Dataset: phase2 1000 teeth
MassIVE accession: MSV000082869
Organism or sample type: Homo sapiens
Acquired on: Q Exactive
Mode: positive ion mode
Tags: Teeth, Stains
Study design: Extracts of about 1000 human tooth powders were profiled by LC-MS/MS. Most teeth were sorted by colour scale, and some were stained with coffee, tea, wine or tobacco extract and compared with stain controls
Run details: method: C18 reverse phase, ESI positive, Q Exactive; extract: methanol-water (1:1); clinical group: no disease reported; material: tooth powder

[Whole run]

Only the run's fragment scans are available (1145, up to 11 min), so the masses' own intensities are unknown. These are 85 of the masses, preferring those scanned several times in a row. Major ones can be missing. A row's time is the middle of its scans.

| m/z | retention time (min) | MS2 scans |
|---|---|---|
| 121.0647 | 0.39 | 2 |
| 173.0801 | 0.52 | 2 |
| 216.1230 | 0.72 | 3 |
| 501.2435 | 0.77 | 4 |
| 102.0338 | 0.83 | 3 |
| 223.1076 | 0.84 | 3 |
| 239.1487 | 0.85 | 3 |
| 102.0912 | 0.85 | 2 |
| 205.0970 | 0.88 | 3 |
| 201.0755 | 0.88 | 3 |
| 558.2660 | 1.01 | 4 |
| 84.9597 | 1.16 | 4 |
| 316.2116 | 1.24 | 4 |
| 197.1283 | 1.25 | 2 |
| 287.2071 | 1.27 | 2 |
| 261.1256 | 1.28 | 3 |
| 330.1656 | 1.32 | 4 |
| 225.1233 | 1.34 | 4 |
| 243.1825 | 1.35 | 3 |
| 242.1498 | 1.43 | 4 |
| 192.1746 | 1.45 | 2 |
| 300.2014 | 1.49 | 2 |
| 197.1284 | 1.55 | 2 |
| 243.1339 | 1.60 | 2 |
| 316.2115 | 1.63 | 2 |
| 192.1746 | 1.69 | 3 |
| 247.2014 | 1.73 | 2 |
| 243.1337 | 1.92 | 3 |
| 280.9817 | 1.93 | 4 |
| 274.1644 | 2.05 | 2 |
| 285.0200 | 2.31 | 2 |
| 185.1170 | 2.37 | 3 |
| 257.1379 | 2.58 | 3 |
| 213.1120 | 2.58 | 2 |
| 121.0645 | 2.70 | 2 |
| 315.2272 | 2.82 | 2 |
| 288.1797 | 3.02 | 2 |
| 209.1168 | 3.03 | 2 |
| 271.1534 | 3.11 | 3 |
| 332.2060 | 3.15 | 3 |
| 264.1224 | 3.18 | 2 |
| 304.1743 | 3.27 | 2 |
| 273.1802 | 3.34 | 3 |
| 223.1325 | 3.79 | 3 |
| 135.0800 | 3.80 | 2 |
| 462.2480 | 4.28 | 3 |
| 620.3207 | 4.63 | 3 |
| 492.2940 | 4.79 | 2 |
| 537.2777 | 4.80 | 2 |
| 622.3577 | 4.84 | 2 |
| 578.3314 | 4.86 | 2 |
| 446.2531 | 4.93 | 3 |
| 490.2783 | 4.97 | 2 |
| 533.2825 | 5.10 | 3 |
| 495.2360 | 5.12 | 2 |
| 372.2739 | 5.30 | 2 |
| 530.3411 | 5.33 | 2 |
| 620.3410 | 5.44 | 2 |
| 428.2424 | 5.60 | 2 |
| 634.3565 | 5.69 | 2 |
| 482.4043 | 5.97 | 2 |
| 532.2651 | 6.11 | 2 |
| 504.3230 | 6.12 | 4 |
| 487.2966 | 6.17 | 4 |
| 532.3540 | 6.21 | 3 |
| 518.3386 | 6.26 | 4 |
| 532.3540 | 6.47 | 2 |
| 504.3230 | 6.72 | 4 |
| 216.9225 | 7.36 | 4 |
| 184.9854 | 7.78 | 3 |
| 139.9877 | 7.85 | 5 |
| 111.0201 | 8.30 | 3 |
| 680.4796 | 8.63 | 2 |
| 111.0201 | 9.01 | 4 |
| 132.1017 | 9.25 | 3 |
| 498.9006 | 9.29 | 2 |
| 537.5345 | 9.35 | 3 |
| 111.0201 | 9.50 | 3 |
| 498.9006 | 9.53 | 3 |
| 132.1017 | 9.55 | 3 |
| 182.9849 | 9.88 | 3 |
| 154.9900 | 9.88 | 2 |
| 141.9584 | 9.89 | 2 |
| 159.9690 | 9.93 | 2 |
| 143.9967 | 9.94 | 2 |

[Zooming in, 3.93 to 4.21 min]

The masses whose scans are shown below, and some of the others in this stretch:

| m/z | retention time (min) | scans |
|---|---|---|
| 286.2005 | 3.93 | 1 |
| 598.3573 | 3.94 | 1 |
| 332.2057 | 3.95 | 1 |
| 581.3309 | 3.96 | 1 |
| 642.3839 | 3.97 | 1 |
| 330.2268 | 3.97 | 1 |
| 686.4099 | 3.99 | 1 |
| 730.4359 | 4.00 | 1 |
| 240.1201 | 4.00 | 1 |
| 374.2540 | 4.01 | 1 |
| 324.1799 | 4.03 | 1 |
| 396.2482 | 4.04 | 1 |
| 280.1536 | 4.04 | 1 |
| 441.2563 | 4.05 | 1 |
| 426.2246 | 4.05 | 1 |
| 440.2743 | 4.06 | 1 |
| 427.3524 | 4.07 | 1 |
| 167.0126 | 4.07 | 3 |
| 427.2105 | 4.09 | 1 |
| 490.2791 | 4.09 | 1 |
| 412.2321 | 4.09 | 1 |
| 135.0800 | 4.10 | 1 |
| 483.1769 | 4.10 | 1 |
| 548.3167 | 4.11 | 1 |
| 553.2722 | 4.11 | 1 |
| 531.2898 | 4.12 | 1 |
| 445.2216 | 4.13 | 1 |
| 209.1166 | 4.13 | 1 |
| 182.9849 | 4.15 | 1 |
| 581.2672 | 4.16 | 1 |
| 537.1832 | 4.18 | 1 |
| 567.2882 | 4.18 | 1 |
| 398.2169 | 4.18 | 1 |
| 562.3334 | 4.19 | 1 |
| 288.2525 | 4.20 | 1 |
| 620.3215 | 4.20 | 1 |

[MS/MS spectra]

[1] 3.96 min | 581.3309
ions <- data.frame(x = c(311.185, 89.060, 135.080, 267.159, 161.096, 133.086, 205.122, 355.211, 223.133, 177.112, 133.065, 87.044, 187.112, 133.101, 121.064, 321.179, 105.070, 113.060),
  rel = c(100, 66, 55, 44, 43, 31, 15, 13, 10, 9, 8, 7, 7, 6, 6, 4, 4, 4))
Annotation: [M+H]+ of C31H48O10; a weak lead is CC(C)(c1ccc(OCCOCCOCCOCCO)cc1)c1ccc(OCCOCCOCCOCCO)cc1 or something close to it. (p = 0.51).
Possible structures for C31H48O10 [M+H]+ (probability):
CC(C)(c1ccc(OCCOCCOCCOCCO)cc1)c1ccc(OCCOCCOCCOCCO)cc1 35%
CCC(c1ccc(OCCOCCOCCOCCO)cc1)c1ccc(OCCOCCOCCOCCO)cc1 5%
other 60%
Peak formulas, by exact mass:
m/z 355.211 C19H31O6+
m/z 311.185 C17H27O5+
m/z 267.159 C15H23O4+
m/z 223.133 C13H19O3+
m/z 205.122 C13H17O2+
m/z 187.112 C13H15O+
m/z 177.112 C8H17O4+
m/z 161.096 C11H13O+
m/z 135.080 C9H11O+
m/z 133.101 C10H13+
m/z 133.086 C6H13O3+
m/z 133.065 C9H9O+
m/z 121.064 C8H9O+
m/z 89.060 C4H9O2+
m/z 87.044 C4H7O2+

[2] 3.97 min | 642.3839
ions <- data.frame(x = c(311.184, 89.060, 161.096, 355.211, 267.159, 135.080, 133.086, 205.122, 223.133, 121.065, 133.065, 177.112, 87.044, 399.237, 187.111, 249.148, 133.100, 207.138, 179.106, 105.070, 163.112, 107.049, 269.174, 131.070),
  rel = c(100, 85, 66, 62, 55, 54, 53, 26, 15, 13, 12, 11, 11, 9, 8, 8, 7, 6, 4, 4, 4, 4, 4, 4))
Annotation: Ion C33H56NO11+, likely [M+NH4]+ of C33H52O11; structure open. (p = 0.94).
Possible structures for C33H52O11 [M+NH4]+ (probability):
CC(C)(c1ccc(OCCOCCOCCOCCO)cc1)c1ccc(OCCOCCOCCOCCOCCO)cc1 (in silico) 19%
other 81%
Peak formulas, by exact mass:
m/z 399.237 C21H35O7+
m/z 355.211 C19H31O6+
m/z 311.184 C17H27O5+
m/z 267.159 C15H23O4+
m/z 249.148 C15H21O3+
m/z 223.133 C13H19O3+
m/z 207.138 C13H19O2+
m/z 205.122 C13H17O2+
m/z 187.111 C13H15O+
m/z 179.106 C11H15O2+
m/z 177.112 C8H17O4+
m/z 161.096 C11H13O+
m/z 135.080 C9H11O+
m/z 133.100 C10H13+
m/z 133.086 C6H13O3+
m/z 133.065 C9H9O+
m/z 121.065 C8H9O+
m/z 105.070 C8H9+
m/z 89.060 C4H9O2+
m/z 87.044 C4H7O2+

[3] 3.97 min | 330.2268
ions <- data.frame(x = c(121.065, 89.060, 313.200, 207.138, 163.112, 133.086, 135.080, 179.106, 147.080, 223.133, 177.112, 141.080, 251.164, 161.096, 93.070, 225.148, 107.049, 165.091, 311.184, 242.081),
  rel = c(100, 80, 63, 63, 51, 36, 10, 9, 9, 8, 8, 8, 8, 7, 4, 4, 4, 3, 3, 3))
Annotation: The ion is C17H32NO5+. (p = 1.00).
Peak formulas, by exact mass:
m/z 313.200 C17H29O5+ loss of NH3
m/z 251.164 C15H23O3+
m/z 179.106 C11H15O2+
m/z 163.112 C11H15O+
m/z 161.096 C11H13O+
m/z 147.080 C10H11O+
m/z 135.080 C9H11O+
m/z 121.065 C8H9O+
m/z 93.070 C7H9+

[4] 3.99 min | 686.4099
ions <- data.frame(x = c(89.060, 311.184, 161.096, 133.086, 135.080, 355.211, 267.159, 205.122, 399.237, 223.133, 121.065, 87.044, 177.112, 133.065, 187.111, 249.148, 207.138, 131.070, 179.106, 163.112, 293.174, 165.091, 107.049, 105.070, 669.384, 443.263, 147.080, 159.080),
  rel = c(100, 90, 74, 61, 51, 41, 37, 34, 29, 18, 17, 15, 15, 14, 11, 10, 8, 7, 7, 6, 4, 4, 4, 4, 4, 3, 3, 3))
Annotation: Ion C35H60NO12+, likely [M+NH4]+ of C35H56O12; structure open. (p = 0.96).
Possible structures for C35H56O12 [M+NH4]+ (probability):
CC(C)(c1ccc(OCCOCCOCCOCCOCCO)cc1)c1ccc(OCCOCCOCCOCCOCCO)cc1 18%
CC(C)(c1ccc(OCCOCCOCCOCCO)cc1)c1ccc(OCCOCCOCCOCCOCCOCCO)cc1 (in silico) 7%
other 75%
Peak formulas, by exact mass:
m/z 399.237 C21H35O7+
m/z 355.211 C19H31O6+
m/z 311.184 C17H27O5+
m/z 293.174 C17H25O4+
m/z 267.159 C15H23O4+
m/z 249.148 C15H21O3+
m/z 223.133 C13H19O3+
m/z 207.138 C13H19O2+
m/z 205.122 C13H17O2+
m/z 187.111 C13H15O+
m/z 179.106 C11H15O2+
m/z 177.112 C8H17O4+
m/z 165.091 C10H13O2+
m/z 163.112 C11H15O+
m/z 161.096 C11H13O+
m/z 135.080 C9H11O+
m/z 133.086 C6H13O3+
m/z 133.065 C9H9O+
m/z 131.070 C6H11O3+
m/z 121.065 C8H9O+
m/z 107.049 C7H7O+
m/z 89.060 C4H9O2+
m/z 87.044 C4H7O2+

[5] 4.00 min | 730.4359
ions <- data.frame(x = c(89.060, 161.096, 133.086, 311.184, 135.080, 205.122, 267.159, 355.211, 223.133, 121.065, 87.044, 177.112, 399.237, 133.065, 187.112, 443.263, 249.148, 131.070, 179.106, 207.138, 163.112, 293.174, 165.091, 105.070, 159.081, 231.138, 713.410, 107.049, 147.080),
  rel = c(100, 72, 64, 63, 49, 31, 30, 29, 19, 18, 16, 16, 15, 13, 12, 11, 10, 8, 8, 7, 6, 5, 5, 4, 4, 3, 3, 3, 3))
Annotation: Ion C37H64NO13+, likely [M+NH4]+ of C37H60O13; structure open. (p = 0.79).
Possible structures for C37H60O13 [M+NH4]+ (probability):
CC(C)(c1ccc(OCCOCCOCCOCCO)cc1)c1ccc(OCCOCCOCCOCCOCCOCCOCCO)cc1 (in silico) 7%
CC(C)(c1ccc(OCCOCCOCCOCCOCCO)cc1)c1ccc(OCCOCCOCCOCCOCCOCCO)cc1 (in silico) 3%
other 90%
Peak formulas, by exact mass:
m/z 443.263 C23H39O8+
m/z 399.237 C21H35O7+
m/z 355.211 C19H31O6+
m/z 311.184 C17H27O5+
m/z 293.174 C17H25O4+
m/z 267.159 C15H23O4+
m/z 249.148 C15H21O3+
m/z 223.133 C13H19O3+
m/z 207.138 C13H19O2+
m/z 205.122 C13H17O2+
m/z 187.112 C13H15O+
m/z 179.106 C11H15O2+
m/z 177.112 C8H17O4+
m/z 165.091 C10H13O2+
m/z 163.112 C11H15O+
m/z 161.096 C11H13O+
m/z 135.080 C9H11O+
m/z 133.086 C6H13O3+
m/z 133.065 C9H9O+
m/z 131.070 C6H11O3+
m/z 121.065 C8H9O+
m/z 105.070 C8H9+
m/z 89.060 C4H9O2+
m/z 87.044 C4H7O2+

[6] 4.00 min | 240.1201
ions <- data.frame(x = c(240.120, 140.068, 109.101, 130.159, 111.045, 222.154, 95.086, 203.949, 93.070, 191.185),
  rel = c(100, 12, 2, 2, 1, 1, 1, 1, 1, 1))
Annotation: Ion C10H19NNaO4+, likely [M+Na]+ of C10H19NO4; structure open. (p = 0.85).
Peak formulas, by exact mass:
m/z 240.120 precursor
m/z 140.068 C5H11NNaO2+
m/z 111.045 C6H7O2+
m/z 109.101 C8H13+
m/z 95.086 C7H11+
m/z 93.070 C7H9+

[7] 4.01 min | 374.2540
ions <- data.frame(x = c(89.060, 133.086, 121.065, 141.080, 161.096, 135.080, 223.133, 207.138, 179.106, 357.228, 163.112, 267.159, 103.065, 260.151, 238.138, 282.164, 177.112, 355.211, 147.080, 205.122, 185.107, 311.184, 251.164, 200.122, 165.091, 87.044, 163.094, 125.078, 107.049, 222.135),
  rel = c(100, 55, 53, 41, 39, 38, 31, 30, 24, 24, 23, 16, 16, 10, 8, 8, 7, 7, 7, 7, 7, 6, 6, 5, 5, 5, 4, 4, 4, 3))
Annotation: Losses from the precursor: NH3 to 357.228. Small ions: 163.112 C11H15O+, 135.080 C9H11O+, 133.086 C6H13O3+, 121.065 C8H9O+, 89.060 C4H9O2+. Possible markers: 133.086 (polyethylene glycol unit), 89.060 (polyethylene glycol unit). Tentative formulas, best first: C19H36NO6+, score 0.48. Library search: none.

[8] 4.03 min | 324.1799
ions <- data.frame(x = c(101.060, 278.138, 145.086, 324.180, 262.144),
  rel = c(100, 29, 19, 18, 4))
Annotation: The ion is C17H26NO5+. (p = 0.99).
Peak formulas, by exact mass:
m/z 324.180 precursor
m/z 278.138 C15H20NO4+ loss of C2H6O
m/z 262.144 C15H20NO3+ loss of C2H6O2
m/z 145.086 C7H13O3+
m/z 101.060 C5H9O2+

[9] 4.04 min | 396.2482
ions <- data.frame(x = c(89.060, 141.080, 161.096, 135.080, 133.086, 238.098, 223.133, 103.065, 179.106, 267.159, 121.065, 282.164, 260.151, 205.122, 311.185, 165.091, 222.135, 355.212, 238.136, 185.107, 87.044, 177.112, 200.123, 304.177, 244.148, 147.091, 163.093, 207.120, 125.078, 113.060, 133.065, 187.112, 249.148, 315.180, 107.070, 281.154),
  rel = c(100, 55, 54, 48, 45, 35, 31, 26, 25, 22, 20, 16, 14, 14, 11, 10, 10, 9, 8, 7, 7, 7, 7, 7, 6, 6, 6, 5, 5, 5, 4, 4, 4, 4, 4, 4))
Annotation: Small ions: 165.091 C10H13O2+, 147.091 C9H11N2+, 135.080 C9H11O+, 133.086 C6H13O3+, 121.065 C8H9O+, 89.060 C4H9O2+, 87.044 C4H7O2+. Possible markers: 133.086 (polyethylene glycol unit), 89.060 (polyethylene glycol unit). No confident formula. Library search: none.

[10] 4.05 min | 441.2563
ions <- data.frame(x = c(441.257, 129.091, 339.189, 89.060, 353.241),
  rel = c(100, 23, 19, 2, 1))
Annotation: Small ions: 129.091 C7H13O2+, 89.060 C4H9O2+. No confident formula. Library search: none.

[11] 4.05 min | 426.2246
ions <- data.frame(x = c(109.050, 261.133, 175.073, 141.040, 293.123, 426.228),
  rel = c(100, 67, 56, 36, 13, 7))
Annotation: Tentative formulas, best first: C23H33NNaO5+, score 0.12. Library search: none.

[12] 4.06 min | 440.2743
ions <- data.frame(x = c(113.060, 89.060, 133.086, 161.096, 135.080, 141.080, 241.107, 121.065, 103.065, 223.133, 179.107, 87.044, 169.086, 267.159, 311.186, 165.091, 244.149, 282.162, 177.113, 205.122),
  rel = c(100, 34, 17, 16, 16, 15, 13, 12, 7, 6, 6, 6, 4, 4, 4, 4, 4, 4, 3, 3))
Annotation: Ion C22H38N3O6+, likely [M+H]+ of C22H37N3O6; structure open. This scan alone may not settle the call. (p = 0.81).
Peak formulas, by exact mass:
m/z 241.107 C12H17O5+
m/z 223.133 C13H19O3+
m/z 179.107 C11H15O2+
m/z 169.086 C9H13O3+
m/z 161.096 C11H13O+
m/z 135.080 C9H11O+
m/z 121.065 C8H9O+
m/z 113.060 C6H9O2+
m/z 87.044 C4H7O2+

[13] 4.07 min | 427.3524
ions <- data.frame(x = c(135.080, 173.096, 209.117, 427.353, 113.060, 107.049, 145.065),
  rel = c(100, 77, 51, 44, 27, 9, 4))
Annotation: Ion formula probably C24H47N2O4+. This scan alone may not settle the call. (p = 0.78).
Peak formulas, by exact mass:
m/z 427.353 precursor
m/z 209.117 C12H17O3+
m/z 173.096 C12H13O+
m/z 135.080 C9H11O+
m/z 113.060 C6H9O2+
m/z 107.049 C7H7O+

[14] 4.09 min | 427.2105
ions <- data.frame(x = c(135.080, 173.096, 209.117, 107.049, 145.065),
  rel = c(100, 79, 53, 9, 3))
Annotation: [M+H]+ of C25H30O6; a weak lead is C=C(C)C(=O)OCC(O)COc1ccc(C(C)(C)c2ccc(OCC3CO3)cc2)cc1 or something close to it. (p = 0.52).
Possible structures (probability):
C=C(C)C(=O)OCC(O)COc1ccc(C(C)(C)c2ccc(OCC3CO3)cc2)cc1 as [M+H]+ 15%
C=C(C)C(=O)OCC(O)COc1ccc(C(C)(C)c2ccc(OCC(O)CO)cc2)cc1 as [M+H-H2O]+ (in silico) 3%
other 82%
Peak formulas, by exact mass:
m/z 209.117 C12H17O3+
m/z 173.096 C12H13O+
m/z 135.080 C9H11O+
m/z 107.049 C7H7O+

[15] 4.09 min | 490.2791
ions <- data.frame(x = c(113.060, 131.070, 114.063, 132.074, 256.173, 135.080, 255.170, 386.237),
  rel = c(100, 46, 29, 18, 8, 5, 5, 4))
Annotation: Ion formula probably C27H40NO7+. (p = 0.73).
Possible structures for C27H39NO7 [M+H]+ (probability):
CC(=Cc1coc(C)n1)C1CC2OC2(C)CC=CC(C)C(O)C(C)C(=O)C(C)(C)C(O)CC(=O)O1 7%
icas#20, CC(CCCCCCCCCC(=O)O)OC1OC(C)C(OC(=O)c2c[nH]c3ccccc23)CC1O 5%
other 88%
Peak formulas, by exact mass:
m/z 135.080 C9H11O+
m/z 131.070 C6H11O3+
m/z 113.060 C6H9O2+

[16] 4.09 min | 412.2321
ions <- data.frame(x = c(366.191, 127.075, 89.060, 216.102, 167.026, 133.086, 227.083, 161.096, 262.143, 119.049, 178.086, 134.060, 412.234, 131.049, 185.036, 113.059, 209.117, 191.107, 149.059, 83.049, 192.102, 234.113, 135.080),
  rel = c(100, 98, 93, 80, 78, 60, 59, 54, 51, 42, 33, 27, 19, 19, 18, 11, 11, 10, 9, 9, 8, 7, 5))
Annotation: Ion C21H34NO7+, likely [M+H]+ of C21H33NO7; structure open. (p = 0.77).
Peak formulas, by exact mass:
m/z 412.234 precursor
m/z 366.191 C19H28NO6+ loss of C2H6O
m/z 262.143 C15H20NO3+
m/z 234.113 C13H16NO3+
m/z 216.102 C13H14NO2+
m/z 209.117 C12H17O3+
m/z 192.102 C11H14NO2+
m/z 191.107 C12H15O2+
m/z 178.086 C10H12NO2+
m/z 161.096 C11H13O+
m/z 149.059 C9H9O2+
m/z 135.080 C9H11O+
m/z 134.060 C8H8NO+
m/z 133.086 C6H13O3+
m/z 131.049 C9H7O+
m/z 127.075 C7H11O2+
m/z 119.049 C8H7O+
m/z 113.059 C6H9O2+
m/z 89.060 C4H9O2+
m/z 83.049 C5H7O+

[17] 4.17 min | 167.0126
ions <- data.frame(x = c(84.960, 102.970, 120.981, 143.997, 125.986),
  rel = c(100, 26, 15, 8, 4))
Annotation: Likely inorganic or metal-containing ion. (p = 0.80)

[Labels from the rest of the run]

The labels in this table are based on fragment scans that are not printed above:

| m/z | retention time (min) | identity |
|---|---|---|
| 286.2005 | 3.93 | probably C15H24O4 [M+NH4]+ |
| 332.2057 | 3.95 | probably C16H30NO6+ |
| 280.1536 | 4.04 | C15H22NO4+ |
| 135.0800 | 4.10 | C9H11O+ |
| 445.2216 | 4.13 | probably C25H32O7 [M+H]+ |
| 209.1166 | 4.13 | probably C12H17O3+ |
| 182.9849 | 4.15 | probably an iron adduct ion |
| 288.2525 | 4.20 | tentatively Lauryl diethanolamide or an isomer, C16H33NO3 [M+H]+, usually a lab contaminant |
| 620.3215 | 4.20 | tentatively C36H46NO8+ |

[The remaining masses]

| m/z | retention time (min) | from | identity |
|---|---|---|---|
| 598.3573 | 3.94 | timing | probably [M+NH4]+ of the molecule that gives 581.3309 (C31H48O10), usually a lab contaminant |
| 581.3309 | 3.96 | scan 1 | tentatively CC(C)(c1ccc(OCCOCCOCCOCCO)cc1)c1ccc(OCCOCCOCCOCCO)cc1 or an isomer, C31H48O10 [M+H]+, usually a lab contaminant |
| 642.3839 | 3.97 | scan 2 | probably C33H52O11 [M+NH4]+, in a PEG-type series, so probably a contaminant |
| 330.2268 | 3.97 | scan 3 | C17H32NO5+ |
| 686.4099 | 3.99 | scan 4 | probably C35H56O12 [M+NH4]+, in a PEG-type series, so probably a contaminant |
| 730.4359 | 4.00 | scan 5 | probably C37H60O13 [M+NH4]+, in a PEG-type series, so probably a contaminant |
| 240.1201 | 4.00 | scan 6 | probably C10H19NO4 [M+Na]+ |
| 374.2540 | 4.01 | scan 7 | unassigned |
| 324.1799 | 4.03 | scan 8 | C17H26NO5+ |
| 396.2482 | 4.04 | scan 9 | unassigned |
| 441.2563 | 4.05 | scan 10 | unassigned |
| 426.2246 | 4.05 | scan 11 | unassigned |
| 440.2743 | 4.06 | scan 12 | probably C22H37N3O6 [M+H]+ |
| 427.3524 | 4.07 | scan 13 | tentatively C24H47N2O4+ |
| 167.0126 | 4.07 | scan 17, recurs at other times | probably an inorganic or metal-containing ion (perhaps background, or a peak's tail) |
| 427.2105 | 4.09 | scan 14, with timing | tentatively C=C(C)C(=O)OCC(O)COc1ccc(C(C)(C)c2ccc(OCC3CO3)cc2)cc1 or an isomer, C25H30O6 [M+H]+, though it may just be [M+H-H2O]+ of the molecule that gives 445.2216 (C25H32O7) |
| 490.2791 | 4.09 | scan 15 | tentatively C27H40NO7+ |
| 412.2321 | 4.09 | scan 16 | probably C21H33NO7 [M+H]+ |
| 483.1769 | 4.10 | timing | probably [M+K]+ of the molecule that gives 445.2216 (C25H32O7) |
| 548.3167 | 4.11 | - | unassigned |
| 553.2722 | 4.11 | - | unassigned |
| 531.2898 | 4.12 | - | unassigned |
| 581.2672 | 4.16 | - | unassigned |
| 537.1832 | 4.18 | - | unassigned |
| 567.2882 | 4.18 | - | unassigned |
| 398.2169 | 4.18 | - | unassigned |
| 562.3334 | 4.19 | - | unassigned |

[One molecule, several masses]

- At 3.96 min, 2 masses probably come from one molecule, tentatively CC(C)(c1ccc(OCCOCCOCCOCCO)cc1)c1ccc(OCCOCCOCCOCCO)cc1 or an isomer (C31H48O10), usually a lab contaminant: 581.3309 [M+H]+ and 598.3573 [M+NH4]+.
- At 4.13 min, 2 masses probably come from one molecule, C25H32O7: 445.2216 [M+H]+ and 483.1769 [M+K]+.